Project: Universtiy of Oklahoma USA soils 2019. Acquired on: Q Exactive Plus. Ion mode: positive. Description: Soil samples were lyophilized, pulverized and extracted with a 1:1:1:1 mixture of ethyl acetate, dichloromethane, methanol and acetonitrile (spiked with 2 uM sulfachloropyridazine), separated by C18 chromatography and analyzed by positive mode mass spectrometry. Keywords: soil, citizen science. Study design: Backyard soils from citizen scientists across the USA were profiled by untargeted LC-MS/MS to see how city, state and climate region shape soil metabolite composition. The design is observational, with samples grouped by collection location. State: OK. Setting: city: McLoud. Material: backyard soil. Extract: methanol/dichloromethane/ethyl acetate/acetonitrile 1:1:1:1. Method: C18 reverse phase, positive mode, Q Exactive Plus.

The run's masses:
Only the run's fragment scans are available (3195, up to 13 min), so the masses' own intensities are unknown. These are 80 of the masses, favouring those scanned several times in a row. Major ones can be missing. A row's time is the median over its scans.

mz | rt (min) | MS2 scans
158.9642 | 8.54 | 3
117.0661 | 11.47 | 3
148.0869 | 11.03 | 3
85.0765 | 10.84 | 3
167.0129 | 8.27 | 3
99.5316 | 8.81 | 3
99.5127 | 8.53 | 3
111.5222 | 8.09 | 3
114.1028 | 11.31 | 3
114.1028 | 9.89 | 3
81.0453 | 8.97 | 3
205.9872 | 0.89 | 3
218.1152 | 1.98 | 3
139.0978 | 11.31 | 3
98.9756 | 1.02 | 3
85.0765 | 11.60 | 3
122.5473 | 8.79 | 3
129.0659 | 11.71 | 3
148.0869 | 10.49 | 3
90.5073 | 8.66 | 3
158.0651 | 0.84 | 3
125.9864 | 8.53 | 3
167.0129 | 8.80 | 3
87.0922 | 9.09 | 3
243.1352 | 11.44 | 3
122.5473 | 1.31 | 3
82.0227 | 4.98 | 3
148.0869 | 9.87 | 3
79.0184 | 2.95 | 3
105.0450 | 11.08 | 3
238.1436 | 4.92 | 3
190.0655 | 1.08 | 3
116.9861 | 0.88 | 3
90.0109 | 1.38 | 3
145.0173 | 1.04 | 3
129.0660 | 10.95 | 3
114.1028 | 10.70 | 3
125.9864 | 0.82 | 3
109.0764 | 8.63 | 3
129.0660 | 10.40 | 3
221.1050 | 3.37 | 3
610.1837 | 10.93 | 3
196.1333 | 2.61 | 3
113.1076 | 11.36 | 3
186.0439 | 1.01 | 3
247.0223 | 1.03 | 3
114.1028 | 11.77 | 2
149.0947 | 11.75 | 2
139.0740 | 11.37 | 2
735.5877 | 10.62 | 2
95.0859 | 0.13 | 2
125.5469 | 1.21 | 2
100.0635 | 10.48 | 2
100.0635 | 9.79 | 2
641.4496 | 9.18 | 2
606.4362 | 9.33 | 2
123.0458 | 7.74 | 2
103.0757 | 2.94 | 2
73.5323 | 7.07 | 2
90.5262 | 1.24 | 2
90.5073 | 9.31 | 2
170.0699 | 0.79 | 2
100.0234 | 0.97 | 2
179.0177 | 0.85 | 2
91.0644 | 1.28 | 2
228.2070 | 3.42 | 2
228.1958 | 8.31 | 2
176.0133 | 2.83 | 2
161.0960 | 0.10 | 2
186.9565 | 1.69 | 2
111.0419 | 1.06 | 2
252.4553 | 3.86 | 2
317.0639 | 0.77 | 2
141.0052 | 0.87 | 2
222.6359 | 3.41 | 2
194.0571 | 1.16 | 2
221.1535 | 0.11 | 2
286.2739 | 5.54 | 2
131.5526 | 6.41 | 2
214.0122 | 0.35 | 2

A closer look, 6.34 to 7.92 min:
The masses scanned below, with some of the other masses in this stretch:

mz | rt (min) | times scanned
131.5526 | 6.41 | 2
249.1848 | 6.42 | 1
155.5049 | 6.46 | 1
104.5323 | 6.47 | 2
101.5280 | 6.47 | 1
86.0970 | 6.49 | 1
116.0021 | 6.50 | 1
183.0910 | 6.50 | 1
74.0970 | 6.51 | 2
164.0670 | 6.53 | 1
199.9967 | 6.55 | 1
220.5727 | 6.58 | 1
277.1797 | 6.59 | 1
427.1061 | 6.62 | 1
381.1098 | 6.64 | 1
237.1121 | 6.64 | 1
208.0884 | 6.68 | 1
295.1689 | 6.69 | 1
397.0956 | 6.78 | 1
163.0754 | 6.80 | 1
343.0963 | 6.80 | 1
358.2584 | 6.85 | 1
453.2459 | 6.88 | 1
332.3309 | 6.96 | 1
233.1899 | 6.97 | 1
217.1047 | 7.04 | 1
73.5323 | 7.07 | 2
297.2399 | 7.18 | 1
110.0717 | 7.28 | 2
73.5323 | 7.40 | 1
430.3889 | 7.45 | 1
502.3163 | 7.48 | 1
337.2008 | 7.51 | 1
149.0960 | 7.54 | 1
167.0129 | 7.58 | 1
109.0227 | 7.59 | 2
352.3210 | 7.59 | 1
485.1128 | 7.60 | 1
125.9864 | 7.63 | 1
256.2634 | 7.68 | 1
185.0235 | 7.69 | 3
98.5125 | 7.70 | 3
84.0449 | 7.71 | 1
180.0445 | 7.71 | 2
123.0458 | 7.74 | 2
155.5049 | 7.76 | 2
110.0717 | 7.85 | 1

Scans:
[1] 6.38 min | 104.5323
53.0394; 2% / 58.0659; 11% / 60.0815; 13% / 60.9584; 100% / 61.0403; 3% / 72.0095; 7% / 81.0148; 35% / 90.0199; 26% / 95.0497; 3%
No annotation.

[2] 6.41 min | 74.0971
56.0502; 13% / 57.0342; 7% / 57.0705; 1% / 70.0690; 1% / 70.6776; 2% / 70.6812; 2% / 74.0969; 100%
Best ion formula, uncertain: C4H12N+.

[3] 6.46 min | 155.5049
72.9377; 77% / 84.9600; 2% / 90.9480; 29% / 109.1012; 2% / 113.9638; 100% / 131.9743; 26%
Reads as inorganic or metal-containing ion.

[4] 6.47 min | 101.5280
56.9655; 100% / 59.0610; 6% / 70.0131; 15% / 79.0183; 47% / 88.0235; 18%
Unassigned.

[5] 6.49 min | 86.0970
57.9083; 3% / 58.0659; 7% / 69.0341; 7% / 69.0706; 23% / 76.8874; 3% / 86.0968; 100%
Ion C5H12N+, likely [M+H]+ of C5H11N; structure open.
Assigned peaks:
86.0968 = C5H12N+ (precursor)
69.0706 = C5H9+ (loss of NH3)
58.0659 = C3H8N+ (loss of C2H4)
Possible structures for C5H11N [M+H]+ (probability):
Piperidine, C1CCNCC1, p=0.20
3-methylbutan-1-imine, CC(C)CC=N, p=0.10
2-methylbutan-1-imine, CCC(C)C=N, p=0.04
other, p=0.66

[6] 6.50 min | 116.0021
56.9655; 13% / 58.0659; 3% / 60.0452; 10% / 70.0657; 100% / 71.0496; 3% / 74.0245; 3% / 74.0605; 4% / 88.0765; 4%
No annotation.

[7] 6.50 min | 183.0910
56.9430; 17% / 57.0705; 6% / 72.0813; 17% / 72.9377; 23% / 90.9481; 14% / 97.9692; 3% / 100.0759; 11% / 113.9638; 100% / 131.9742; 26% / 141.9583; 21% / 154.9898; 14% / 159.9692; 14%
Reads as inorganic or metal-containing ion. A better scan would help confirm this.

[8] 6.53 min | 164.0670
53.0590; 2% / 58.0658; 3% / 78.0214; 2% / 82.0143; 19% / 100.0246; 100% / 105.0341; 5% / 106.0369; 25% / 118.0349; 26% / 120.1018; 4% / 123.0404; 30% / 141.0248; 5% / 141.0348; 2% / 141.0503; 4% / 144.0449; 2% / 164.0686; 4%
Reads as magnesium adduct ion (MgC6H10N3O+).

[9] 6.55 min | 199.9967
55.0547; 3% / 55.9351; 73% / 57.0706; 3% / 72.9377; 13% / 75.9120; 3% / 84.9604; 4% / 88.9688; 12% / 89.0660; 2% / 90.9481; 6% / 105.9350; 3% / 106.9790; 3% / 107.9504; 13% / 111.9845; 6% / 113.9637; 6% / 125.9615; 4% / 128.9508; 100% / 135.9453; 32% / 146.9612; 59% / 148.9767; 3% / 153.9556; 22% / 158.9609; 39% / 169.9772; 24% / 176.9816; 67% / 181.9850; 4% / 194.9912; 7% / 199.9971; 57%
Reads as inorganic or metal-containing ion.

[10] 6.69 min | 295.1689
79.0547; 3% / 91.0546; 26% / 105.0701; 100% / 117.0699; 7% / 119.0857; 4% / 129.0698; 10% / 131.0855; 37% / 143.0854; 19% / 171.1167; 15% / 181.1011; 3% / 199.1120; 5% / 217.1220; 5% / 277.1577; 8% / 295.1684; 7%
Ion formula C20H23O2+; adduct and structure open.
Assigned peaks:
295.1684 = C20H23O2+ (precursor)
277.1577 = C20H21O+ (loss of H2O)
217.1220 = C14H17O2+ (loss of C6H6)
199.1120 = C14H15O+ (loss of C6H8O)
171.1167 = C13H15+ (loss of C7H8O2)
143.0854 = C11H11+ (loss of C9H12O2)
131.0855 = C10H11+ (loss of C10H12O2)
129.0698 = C10H9+ (loss of C10H14O2)
117.0699 = C9H9+ (loss of C11H14O2)
105.0701 = C8H9+ (loss of C12H14O2)
91.0546 = C7H7+

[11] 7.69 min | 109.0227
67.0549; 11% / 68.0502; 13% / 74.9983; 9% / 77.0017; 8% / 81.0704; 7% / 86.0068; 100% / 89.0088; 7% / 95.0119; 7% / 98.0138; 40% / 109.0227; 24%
Unknown.

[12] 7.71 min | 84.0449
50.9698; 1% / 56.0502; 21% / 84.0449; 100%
Ion C4H6NO+, likely [M+H]+ of C4H5NO; structure open.
Assigned peaks:
84.0449 = C4H6NO+ (precursor)
56.0502 = C3H6N+ (loss of CO)

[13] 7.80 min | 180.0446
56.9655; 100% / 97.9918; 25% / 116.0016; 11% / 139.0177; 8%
Reads as calcium adduct ion (CaC6H10N3O+).

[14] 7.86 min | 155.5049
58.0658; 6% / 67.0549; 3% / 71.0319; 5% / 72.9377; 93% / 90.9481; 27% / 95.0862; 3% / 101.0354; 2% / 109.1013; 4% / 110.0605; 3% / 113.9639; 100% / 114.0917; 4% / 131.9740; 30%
Reads as inorganic or metal-containing ion.

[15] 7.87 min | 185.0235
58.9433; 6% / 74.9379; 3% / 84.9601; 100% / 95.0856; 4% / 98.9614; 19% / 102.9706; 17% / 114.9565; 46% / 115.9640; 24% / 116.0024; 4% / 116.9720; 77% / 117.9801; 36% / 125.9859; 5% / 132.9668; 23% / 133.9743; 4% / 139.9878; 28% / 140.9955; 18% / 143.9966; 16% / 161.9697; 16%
Reads as inorganic or metal-containing ion.

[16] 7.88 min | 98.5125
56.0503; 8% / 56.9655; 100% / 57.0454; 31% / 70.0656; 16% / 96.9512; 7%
No annotation.

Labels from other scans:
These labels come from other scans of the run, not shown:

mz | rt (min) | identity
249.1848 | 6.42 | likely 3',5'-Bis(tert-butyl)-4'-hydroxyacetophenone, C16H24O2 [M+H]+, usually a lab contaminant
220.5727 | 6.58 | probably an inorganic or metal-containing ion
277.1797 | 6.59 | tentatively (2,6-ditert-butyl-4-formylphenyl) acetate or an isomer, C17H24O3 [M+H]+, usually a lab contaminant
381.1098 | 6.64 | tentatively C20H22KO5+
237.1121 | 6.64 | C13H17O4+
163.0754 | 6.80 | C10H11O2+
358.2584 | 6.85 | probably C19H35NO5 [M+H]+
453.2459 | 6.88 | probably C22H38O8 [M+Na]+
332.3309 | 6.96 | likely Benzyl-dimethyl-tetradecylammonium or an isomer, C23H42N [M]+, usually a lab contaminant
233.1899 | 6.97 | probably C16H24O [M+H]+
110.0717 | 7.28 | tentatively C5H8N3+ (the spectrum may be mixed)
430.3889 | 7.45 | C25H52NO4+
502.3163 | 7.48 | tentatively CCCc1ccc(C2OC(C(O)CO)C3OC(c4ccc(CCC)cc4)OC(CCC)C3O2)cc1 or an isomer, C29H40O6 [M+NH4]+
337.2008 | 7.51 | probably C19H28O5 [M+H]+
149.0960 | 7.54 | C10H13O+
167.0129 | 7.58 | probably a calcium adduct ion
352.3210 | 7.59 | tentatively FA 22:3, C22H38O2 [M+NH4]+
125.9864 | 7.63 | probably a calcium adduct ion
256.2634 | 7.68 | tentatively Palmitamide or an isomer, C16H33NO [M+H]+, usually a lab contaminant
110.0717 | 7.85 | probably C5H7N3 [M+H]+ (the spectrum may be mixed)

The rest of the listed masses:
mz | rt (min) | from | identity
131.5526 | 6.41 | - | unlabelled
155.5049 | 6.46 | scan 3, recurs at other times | probably an inorganic or metal-containing ion (perhaps background, or a peak's tail)
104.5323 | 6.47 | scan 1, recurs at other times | unlabelled (perhaps background, or a peak's tail)
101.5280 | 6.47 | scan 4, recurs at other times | unlabelled (perhaps background, or a peak's tail)
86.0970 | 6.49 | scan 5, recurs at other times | probably C5H11N [M+H]+ (perhaps background, or a peak's tail)
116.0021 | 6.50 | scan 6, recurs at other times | unlabelled (perhaps background, or a peak's tail)
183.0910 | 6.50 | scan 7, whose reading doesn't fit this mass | unlabelled
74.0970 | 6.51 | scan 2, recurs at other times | tentatively C4H12N+ (perhaps background, or a peak's tail)
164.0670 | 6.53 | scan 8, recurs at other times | probably a magnesium adduct ion (perhaps background, or a peak's tail)
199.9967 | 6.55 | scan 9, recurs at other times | probably an inorganic or metal-containing ion (perhaps background, or a peak's tail)
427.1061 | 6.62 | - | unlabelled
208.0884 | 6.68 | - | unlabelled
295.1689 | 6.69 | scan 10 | C20H23O2+
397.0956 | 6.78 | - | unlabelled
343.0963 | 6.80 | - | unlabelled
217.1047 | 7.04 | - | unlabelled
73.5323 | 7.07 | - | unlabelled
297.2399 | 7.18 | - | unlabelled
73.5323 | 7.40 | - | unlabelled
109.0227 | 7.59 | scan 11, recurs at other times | unlabelled (perhaps background, or a peak's tail)
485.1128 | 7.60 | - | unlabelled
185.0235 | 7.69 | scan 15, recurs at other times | probably an inorganic or metal-containing ion (perhaps background, or a peak's tail)
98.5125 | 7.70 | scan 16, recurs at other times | unlabelled (perhaps background, or a peak's tail)
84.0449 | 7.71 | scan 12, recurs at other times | probably C4H5NO [M+H]+ (perhaps background, or a peak's tail)
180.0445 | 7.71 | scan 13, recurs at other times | probably a calcium adduct ion (perhaps background, or a peak's tail)
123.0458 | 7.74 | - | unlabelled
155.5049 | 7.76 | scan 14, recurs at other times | probably an inorganic or metal-containing ion (perhaps background, or a peak's tail)